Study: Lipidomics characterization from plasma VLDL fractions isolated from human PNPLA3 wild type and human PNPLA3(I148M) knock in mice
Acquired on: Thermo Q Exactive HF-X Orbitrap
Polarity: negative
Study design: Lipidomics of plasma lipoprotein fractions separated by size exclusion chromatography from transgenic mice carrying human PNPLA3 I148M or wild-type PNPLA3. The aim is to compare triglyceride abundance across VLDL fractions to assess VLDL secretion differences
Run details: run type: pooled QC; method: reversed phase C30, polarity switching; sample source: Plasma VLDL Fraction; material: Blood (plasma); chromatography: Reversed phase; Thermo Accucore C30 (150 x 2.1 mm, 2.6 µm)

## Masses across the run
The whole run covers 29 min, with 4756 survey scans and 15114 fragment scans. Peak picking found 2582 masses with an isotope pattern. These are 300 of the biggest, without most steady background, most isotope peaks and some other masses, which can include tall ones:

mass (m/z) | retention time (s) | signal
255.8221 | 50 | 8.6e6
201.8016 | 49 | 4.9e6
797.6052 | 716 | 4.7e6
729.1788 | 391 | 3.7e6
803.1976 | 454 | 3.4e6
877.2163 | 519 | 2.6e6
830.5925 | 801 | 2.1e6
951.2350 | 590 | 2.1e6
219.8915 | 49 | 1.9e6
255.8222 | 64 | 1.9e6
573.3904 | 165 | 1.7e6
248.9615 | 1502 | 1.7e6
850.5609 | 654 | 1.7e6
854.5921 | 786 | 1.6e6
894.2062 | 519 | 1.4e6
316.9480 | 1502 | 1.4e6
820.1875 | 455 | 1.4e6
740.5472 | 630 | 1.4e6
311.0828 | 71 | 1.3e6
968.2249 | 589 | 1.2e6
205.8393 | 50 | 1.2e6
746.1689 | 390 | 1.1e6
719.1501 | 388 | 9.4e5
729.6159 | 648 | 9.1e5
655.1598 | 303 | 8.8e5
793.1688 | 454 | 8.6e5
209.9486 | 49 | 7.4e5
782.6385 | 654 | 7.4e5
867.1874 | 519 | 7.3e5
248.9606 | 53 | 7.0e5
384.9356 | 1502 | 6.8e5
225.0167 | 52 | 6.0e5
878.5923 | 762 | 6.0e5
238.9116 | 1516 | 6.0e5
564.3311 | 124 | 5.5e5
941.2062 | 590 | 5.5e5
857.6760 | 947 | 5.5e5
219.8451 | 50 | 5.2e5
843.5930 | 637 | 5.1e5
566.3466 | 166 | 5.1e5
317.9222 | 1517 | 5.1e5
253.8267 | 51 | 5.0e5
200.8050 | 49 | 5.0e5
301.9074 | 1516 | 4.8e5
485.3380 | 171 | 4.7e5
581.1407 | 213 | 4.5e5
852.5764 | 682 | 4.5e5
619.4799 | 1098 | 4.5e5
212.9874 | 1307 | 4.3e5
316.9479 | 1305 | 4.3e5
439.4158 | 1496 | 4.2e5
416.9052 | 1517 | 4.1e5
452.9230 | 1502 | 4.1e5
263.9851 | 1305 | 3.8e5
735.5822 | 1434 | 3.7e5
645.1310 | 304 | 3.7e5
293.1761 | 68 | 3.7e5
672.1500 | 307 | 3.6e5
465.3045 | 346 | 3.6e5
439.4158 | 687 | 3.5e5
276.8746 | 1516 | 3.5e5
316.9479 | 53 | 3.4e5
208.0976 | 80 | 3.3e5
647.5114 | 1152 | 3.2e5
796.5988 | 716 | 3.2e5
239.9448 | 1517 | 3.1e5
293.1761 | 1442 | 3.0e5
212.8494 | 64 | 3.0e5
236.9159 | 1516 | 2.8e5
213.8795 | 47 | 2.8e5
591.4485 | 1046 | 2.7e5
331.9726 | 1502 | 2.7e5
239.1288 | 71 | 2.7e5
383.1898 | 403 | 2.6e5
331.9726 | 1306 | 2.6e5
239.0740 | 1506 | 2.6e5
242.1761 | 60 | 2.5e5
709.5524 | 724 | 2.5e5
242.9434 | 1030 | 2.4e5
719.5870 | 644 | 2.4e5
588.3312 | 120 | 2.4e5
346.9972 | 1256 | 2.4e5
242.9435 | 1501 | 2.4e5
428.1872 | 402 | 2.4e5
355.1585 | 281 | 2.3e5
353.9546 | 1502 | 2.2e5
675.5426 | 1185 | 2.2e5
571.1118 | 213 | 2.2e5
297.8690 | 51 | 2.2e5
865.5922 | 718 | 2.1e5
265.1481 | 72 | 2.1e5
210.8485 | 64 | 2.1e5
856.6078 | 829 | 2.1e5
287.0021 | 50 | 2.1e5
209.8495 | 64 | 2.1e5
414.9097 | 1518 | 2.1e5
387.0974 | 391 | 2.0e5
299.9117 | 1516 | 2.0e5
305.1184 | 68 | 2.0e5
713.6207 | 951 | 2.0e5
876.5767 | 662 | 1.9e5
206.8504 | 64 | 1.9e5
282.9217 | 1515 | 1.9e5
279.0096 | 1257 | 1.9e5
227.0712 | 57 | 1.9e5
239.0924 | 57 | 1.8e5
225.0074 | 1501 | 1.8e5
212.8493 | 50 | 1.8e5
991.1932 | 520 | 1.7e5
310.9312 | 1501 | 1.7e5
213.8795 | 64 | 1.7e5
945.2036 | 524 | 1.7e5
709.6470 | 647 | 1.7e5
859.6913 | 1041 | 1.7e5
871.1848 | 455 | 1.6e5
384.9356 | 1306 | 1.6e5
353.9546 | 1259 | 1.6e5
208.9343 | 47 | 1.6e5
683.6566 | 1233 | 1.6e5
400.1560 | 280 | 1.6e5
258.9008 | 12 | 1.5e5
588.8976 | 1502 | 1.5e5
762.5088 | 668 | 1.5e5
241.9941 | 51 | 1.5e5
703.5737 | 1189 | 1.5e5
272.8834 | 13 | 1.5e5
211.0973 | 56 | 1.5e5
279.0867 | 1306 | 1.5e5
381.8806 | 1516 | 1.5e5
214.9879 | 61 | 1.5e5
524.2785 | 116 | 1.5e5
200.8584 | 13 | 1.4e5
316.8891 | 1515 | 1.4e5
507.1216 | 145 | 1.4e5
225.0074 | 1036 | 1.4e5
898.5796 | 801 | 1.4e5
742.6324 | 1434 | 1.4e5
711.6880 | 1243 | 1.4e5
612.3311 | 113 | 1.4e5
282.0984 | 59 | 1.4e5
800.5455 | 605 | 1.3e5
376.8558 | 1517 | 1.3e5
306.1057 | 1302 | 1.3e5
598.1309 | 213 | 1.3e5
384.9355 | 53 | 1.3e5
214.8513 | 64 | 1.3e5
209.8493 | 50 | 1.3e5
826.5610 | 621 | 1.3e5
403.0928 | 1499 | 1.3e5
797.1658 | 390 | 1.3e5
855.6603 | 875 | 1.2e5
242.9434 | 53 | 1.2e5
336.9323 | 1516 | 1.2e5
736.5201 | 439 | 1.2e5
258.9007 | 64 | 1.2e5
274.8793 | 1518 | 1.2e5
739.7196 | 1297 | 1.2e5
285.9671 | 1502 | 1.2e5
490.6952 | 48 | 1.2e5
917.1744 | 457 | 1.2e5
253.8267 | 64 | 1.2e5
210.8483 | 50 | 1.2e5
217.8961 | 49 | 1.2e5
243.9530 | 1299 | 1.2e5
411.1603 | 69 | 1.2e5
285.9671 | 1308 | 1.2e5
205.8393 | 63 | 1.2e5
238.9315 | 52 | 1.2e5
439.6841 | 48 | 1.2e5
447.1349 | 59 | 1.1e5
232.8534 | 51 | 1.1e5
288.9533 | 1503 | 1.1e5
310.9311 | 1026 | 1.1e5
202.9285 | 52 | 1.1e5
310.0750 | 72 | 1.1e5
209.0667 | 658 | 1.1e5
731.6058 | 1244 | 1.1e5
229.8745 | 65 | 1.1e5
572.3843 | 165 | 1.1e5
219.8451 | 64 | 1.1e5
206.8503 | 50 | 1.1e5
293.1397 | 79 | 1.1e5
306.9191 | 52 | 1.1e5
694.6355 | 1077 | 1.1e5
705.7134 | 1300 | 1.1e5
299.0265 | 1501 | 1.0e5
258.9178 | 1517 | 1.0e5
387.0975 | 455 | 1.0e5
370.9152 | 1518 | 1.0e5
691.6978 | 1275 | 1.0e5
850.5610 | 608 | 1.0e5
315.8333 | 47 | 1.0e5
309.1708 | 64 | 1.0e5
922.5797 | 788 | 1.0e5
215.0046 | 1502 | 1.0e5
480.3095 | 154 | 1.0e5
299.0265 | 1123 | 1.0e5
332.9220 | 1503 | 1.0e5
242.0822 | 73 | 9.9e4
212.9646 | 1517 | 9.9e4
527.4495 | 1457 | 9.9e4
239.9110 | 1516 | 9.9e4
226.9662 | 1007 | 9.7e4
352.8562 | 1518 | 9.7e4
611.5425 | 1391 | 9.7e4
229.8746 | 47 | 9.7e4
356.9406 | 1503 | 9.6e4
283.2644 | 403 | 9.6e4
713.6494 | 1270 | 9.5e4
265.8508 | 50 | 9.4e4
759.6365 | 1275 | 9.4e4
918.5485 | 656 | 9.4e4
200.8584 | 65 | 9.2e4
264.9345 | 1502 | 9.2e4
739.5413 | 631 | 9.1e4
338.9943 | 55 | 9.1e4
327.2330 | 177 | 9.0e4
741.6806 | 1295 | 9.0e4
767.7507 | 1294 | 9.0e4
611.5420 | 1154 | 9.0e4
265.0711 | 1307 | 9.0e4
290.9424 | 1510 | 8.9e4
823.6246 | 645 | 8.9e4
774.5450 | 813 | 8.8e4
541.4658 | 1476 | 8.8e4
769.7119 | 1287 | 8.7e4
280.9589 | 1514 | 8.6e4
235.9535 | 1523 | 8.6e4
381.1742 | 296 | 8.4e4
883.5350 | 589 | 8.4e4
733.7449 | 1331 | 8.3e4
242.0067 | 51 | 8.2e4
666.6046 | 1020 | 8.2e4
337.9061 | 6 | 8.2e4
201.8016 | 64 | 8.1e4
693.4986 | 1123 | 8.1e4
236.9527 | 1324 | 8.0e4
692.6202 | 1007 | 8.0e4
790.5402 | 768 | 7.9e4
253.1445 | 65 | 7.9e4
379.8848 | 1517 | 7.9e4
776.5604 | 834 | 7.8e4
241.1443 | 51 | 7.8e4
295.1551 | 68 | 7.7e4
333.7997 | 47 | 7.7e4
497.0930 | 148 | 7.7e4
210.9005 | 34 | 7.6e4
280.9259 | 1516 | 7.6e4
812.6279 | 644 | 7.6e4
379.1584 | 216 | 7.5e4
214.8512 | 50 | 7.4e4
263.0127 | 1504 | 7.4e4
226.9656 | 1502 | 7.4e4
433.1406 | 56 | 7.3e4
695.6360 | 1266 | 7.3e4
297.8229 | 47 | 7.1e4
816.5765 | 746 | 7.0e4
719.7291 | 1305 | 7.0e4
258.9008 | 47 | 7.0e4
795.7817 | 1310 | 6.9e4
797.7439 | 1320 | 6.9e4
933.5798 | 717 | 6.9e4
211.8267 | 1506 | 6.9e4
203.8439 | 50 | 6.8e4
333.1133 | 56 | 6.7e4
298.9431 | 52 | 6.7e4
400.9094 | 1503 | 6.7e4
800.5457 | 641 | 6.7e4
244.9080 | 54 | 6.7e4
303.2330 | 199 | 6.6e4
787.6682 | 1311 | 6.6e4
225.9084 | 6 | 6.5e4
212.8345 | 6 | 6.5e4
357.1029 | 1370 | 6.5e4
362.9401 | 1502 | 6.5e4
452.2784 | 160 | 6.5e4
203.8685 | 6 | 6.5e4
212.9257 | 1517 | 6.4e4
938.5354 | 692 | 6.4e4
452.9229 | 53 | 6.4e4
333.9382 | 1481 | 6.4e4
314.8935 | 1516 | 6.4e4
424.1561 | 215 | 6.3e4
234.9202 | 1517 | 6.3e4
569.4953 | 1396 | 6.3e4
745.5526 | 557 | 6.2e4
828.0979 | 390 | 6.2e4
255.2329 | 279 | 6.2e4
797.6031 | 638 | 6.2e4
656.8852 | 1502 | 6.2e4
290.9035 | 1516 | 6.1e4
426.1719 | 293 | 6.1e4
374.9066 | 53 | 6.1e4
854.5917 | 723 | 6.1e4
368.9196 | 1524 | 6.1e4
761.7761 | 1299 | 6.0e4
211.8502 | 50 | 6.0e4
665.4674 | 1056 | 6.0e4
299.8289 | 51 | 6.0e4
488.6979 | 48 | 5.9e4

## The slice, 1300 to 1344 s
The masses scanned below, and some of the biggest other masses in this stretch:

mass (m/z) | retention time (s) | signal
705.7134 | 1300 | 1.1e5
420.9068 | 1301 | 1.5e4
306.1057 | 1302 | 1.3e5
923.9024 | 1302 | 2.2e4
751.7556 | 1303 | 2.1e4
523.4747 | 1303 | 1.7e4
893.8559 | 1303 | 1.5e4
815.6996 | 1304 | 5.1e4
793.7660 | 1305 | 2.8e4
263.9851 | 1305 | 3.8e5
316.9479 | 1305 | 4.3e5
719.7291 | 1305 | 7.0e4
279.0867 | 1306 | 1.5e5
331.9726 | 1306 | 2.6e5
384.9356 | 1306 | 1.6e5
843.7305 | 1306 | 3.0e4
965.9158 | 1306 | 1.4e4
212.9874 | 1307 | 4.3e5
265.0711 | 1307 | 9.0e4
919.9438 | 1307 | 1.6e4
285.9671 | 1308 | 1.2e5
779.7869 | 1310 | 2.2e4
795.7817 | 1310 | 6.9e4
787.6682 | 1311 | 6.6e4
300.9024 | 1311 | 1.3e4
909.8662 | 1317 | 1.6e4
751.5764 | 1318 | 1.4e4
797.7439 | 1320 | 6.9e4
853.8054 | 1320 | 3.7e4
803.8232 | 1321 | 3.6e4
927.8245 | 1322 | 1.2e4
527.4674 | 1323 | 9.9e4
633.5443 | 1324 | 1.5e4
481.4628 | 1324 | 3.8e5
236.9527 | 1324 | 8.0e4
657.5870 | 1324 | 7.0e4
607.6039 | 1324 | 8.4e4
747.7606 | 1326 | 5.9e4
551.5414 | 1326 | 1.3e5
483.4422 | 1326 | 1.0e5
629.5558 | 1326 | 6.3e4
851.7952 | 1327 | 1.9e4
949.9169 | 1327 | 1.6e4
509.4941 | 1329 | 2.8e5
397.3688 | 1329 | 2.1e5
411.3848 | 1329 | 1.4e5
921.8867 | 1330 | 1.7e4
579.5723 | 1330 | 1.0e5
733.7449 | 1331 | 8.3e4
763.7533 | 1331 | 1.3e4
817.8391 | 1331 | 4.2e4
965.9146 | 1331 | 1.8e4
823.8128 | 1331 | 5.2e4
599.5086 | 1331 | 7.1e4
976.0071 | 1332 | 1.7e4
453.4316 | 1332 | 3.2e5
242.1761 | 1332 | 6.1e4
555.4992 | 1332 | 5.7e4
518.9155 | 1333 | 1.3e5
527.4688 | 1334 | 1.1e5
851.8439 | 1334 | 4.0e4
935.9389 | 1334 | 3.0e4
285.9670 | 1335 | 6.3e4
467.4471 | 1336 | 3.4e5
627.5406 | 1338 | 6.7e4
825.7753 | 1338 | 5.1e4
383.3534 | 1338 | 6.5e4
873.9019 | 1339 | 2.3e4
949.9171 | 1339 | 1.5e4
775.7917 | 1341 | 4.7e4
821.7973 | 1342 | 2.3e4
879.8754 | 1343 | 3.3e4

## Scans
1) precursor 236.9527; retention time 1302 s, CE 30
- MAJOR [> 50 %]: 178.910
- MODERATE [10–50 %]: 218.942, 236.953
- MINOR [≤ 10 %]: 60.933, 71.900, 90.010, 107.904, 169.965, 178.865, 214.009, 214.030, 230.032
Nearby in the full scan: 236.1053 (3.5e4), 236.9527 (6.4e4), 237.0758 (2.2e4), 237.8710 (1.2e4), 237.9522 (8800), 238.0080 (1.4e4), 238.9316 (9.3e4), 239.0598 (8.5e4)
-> Likely inorganic or metal-containing ion. Confidence 0.65.

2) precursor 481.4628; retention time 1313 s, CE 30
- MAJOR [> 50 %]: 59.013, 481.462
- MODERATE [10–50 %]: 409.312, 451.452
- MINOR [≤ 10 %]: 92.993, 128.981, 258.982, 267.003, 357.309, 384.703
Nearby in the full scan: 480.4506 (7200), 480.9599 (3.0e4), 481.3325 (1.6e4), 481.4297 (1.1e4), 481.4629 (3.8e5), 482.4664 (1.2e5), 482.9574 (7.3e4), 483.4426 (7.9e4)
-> The ion is C31H61O3-.

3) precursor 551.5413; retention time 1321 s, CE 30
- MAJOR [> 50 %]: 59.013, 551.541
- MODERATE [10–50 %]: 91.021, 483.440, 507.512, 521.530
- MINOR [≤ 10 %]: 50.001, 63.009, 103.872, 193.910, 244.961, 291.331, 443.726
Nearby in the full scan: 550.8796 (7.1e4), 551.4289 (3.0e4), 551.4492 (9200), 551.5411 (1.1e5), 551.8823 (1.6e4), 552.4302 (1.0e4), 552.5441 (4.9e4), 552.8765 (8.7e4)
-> The ion is C36H71O3-.

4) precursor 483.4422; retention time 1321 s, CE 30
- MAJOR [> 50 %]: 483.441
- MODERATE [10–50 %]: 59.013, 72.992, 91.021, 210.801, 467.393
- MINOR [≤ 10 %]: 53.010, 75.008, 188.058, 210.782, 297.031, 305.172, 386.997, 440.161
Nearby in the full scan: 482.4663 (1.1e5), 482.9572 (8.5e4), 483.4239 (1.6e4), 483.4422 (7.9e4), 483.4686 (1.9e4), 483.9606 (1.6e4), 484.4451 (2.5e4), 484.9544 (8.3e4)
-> Tentative composition C30H59O4-. The spectrum may be mixed.

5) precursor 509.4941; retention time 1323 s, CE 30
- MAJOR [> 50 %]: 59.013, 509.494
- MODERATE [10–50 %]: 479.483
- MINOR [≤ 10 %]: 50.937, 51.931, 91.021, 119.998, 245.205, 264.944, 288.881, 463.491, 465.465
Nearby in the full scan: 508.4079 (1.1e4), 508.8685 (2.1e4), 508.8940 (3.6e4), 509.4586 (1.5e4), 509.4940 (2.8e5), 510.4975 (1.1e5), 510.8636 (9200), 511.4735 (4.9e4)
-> Tentative composition C33H65O3-.

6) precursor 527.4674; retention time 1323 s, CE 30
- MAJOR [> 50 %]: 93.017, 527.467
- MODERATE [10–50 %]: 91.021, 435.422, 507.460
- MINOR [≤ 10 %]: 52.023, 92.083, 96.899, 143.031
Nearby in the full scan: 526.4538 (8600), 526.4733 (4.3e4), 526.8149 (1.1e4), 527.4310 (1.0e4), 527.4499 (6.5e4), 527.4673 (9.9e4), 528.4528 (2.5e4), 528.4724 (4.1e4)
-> Tentative composition C32H63O5-. This ion alone may not settle the call.

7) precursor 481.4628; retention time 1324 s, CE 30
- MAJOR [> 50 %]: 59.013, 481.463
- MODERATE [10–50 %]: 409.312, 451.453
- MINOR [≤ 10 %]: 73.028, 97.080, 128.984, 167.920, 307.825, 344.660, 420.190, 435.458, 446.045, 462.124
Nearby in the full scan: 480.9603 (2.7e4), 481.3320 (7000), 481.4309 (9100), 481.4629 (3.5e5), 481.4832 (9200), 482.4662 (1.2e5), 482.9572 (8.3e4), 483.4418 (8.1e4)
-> The ion is C31H61O3-.

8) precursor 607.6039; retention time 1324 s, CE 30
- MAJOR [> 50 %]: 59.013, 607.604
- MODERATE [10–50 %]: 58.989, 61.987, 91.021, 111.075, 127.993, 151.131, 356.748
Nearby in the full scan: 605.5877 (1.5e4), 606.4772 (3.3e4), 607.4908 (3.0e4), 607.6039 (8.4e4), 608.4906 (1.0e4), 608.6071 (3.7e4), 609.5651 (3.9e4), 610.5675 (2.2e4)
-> Likely inorganic or metal-containing ion. A better scan would help confirm this. Confidence 0.78.

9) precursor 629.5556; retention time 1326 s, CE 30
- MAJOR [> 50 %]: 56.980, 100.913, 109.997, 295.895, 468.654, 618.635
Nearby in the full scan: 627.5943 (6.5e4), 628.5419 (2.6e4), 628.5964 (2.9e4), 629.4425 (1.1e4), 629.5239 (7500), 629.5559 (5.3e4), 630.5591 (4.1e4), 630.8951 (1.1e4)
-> Likely inorganic or metal-containing ion. Confidence 0.65.

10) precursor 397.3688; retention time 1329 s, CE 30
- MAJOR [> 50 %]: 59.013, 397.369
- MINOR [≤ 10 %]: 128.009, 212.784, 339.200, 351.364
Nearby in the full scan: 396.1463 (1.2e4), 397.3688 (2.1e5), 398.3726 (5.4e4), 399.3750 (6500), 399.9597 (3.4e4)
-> The ion is C25H49O3-. Confidence 0.95.
Peaks: m/z 59.013 C2H3O2- | m/z 397.369 C25H49O3- precursor

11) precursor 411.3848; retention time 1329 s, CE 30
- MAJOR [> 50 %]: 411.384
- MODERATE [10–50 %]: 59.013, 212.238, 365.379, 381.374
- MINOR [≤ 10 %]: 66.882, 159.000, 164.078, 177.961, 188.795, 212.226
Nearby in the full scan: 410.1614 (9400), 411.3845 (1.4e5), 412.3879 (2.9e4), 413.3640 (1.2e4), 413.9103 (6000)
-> The ion is C26H51O3-. A better scan would help confirm this.

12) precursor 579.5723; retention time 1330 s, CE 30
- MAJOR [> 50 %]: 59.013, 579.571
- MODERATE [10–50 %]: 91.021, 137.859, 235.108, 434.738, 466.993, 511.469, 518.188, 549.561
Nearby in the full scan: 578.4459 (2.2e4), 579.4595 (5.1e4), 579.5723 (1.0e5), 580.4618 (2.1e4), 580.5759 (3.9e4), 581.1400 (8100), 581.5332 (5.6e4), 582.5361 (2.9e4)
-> Tentative composition C38H75O3-. Confidence 0.57.
Peaks: m/z 59.013 C2H3O2- | m/z 549.561 C37H73O2- loss of CH2O | m/z 579.571 C38H75O3- precursor

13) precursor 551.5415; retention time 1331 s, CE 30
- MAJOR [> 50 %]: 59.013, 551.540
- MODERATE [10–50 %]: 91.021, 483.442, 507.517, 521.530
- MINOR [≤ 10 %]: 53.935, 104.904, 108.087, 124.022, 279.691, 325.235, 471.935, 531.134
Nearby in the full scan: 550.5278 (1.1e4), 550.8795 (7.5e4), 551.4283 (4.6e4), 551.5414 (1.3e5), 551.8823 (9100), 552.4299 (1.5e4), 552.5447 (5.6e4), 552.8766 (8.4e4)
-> The ion is C36H71O3-. A better scan would help confirm this.

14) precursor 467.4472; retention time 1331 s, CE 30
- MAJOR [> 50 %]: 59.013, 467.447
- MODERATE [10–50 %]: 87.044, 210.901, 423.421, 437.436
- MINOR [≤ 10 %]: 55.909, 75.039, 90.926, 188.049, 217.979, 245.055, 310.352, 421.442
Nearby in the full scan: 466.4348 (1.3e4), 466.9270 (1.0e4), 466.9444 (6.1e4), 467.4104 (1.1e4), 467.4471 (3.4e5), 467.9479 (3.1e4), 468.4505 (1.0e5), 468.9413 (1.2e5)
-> The ion is C30H59O3-. Confidence 0.99. Class: Fatty Acyls.
Peaks: m/z 59.013 C2H3O2- | m/z 423.421 C28H55O2- loss of C2H4O | m/z 437.436 C29H57O2- loss of CH2O | m/z 467.447 C30H59O3- precursor

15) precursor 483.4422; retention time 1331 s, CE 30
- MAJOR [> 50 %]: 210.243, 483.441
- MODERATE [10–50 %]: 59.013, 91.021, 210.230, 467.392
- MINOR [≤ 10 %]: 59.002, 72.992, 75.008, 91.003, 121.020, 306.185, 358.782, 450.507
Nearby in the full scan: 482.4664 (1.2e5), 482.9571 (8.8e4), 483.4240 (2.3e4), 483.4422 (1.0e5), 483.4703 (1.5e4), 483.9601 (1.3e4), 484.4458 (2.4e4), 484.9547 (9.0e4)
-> Tentative composition C30H59O4-. Much of the strong signal is not assigned to this ion. The spectrum may be mixed.

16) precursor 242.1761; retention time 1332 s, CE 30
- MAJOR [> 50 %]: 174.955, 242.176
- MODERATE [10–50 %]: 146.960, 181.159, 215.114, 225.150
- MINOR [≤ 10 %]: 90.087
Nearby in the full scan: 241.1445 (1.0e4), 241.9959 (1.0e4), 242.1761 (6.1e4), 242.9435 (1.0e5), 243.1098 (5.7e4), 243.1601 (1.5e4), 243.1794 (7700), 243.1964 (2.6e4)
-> Tentative composition C13H24NO3-. This spectrum alone may not be enough to confirm it.

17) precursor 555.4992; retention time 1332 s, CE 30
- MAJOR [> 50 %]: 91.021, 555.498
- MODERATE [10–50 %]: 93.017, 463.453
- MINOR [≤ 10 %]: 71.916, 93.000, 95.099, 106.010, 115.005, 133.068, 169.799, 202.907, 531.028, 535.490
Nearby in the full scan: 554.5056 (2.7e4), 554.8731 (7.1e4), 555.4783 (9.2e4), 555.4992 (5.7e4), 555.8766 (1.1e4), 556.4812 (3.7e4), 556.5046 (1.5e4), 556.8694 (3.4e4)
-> Tentative composition C34H67O5-. This ion alone may not settle the call. The spectrum may be mixed.

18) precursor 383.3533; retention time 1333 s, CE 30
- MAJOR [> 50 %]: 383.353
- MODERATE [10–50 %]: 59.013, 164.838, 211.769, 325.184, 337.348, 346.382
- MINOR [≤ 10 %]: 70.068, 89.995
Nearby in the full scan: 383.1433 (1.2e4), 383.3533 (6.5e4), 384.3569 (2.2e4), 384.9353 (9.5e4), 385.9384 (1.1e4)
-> The ion is C24H47O3-.

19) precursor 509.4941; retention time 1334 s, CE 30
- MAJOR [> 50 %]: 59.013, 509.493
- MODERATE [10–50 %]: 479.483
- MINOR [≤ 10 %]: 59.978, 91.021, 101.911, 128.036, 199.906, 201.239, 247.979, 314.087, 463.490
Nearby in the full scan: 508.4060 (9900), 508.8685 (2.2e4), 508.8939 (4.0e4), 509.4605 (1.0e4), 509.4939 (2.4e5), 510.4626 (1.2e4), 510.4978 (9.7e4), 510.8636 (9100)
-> Tentative composition C33H65O3-.

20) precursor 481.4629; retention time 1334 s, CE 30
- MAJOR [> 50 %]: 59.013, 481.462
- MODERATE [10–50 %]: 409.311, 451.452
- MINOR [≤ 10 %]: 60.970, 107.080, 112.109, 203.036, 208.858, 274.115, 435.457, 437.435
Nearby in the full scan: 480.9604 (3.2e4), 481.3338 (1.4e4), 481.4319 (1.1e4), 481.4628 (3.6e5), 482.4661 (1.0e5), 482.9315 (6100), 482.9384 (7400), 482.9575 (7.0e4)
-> The ion is C31H61O3-.

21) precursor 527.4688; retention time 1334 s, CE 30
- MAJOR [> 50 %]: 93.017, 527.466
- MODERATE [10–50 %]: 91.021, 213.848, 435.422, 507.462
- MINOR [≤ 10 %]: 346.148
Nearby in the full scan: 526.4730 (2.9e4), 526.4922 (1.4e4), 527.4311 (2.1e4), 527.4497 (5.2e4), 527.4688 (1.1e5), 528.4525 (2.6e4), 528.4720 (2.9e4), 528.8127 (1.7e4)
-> The ion is C32H63O5-. This ion alone may not settle the call.

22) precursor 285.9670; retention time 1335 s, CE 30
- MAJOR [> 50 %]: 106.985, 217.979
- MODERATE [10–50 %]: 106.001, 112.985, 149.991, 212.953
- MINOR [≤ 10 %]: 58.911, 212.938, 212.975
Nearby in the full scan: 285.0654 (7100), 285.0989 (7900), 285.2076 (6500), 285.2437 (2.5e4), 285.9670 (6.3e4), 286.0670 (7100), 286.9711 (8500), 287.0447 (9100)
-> Likely inorganic or metal-containing ion. Confidence 0.80.

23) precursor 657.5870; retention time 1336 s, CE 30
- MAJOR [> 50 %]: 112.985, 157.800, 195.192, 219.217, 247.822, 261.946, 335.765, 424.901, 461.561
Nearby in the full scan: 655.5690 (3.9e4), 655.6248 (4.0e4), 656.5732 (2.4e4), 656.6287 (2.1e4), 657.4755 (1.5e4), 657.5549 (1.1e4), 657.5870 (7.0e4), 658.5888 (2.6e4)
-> Likely inorganic or metal-containing ion. Confidence 0.65.

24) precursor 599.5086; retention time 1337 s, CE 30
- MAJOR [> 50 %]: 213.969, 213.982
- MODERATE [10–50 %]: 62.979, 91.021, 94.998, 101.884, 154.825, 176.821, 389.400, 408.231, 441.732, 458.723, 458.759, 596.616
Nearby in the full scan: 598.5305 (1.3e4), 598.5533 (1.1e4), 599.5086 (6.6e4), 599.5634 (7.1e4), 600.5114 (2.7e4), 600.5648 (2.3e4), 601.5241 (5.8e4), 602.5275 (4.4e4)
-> Likely inorganic or metal-containing ion. Confidence 0.65. The spectrum may be mixed.

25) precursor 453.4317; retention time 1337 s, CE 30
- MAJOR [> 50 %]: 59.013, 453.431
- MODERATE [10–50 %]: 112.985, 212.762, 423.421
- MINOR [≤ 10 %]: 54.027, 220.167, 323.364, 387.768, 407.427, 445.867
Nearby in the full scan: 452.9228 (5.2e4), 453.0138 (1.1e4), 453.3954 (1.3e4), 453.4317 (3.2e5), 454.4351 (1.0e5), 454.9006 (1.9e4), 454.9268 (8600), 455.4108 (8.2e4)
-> The ion is C29H57O3-.

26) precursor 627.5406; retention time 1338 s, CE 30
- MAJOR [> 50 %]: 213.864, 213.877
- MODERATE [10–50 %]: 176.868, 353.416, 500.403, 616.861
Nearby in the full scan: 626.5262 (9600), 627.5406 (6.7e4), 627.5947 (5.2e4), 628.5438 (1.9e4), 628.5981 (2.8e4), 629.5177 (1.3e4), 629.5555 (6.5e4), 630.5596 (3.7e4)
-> Likely inorganic or metal-containing ion. Confidence 0.65.

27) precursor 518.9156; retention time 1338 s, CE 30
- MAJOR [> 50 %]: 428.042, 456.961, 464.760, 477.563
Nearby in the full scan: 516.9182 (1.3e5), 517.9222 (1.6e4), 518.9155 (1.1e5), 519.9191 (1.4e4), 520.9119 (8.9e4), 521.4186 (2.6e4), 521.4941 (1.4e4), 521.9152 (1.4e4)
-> Likely inorganic or metal-containing ion. Confidence 0.65.

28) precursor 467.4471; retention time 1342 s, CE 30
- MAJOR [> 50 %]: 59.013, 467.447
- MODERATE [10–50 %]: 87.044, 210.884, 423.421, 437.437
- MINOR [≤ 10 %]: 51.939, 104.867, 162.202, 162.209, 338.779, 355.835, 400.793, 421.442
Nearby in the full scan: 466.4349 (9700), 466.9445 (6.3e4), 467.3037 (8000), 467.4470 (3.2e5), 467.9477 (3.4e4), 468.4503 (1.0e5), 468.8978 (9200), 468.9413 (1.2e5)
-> The ion is C30H59O3-. Confidence 0.99. Class: Fatty Acyls.
Peaks: m/z 59.013 C2H3O2- | m/z 87.044 C4H7O2- | m/z 423.421 C28H55O2- loss of C2H4O | m/z 437.437 C29H57O2- loss of CH2O | m/z 467.447 C30H59O3- precursor

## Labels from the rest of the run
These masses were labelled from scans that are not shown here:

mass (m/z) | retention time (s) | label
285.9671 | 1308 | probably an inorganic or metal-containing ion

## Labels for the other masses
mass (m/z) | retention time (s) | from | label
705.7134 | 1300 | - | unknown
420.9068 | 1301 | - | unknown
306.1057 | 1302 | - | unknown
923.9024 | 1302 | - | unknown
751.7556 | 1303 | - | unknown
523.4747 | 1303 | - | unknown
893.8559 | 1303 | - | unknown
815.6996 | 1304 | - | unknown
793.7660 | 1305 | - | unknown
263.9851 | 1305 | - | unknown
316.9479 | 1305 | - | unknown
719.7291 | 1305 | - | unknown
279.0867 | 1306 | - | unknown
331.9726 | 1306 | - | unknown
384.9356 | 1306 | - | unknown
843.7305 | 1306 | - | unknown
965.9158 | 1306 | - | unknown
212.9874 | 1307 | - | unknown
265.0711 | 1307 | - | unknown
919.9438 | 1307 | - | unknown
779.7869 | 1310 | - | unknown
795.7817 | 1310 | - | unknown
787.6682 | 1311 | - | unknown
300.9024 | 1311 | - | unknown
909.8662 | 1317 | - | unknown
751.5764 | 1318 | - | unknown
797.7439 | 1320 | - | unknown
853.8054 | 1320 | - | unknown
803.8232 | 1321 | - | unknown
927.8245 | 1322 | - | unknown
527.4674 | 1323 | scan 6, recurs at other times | tentatively C32H63O5- (perhaps background, or a peak's tail)
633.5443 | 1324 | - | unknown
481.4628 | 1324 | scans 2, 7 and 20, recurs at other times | probably C31H61O3- (perhaps background, or a peak's tail)
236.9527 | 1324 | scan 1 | probably an inorganic or metal-containing ion
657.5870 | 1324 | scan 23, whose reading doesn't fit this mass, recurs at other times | unknown (perhaps background, or a peak's tail)
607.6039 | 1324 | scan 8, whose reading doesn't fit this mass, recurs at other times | unknown (perhaps background, or a peak's tail)
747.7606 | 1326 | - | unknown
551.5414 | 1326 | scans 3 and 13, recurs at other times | probably C36H71O3- (perhaps background, or a peak's tail)
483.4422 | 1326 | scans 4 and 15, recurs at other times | tentatively C30H59O4- (the spectrum may be mixed) (perhaps background, or a peak's tail)
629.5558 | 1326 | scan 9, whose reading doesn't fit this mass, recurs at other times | unknown (perhaps background, or a peak's tail)
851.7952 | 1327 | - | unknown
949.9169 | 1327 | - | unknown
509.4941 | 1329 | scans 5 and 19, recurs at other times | tentatively C33H65O3- (perhaps background, or a peak's tail)
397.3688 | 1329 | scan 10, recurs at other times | C25H49O3- (perhaps background, or a peak's tail)
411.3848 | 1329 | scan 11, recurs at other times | probably C26H51O3- (perhaps background, or a peak's tail)
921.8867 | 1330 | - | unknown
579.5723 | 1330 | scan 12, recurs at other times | tentatively C38H75O3- (perhaps background, or a peak's tail)
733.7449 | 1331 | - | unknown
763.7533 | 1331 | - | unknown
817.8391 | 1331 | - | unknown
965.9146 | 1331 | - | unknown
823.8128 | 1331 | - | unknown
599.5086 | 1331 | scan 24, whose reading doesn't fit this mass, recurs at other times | unknown (perhaps background, or a peak's tail)
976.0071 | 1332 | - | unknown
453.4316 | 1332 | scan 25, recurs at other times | probably C29H57O3- (perhaps background, or a peak's tail)
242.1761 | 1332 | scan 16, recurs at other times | tentatively C13H24NO3- (perhaps background, or a peak's tail)
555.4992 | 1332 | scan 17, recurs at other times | tentatively C34H67O5- (the spectrum may be mixed) (perhaps background, or a peak's tail)
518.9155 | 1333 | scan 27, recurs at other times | probably an inorganic or metal-containing ion (perhaps background, or a peak's tail)
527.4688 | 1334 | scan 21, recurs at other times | probably C32H63O5- (perhaps background, or a peak's tail)
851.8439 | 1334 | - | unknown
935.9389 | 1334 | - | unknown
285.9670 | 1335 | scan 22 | probably an inorganic or metal-containing ion
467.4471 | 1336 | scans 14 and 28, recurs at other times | C30H59O3- (perhaps background, or a peak's tail)
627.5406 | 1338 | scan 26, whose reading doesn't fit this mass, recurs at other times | unknown (perhaps background, or a peak's tail)
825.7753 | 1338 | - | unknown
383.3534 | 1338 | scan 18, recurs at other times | probably C24H47O3- (perhaps background, or a peak's tail)
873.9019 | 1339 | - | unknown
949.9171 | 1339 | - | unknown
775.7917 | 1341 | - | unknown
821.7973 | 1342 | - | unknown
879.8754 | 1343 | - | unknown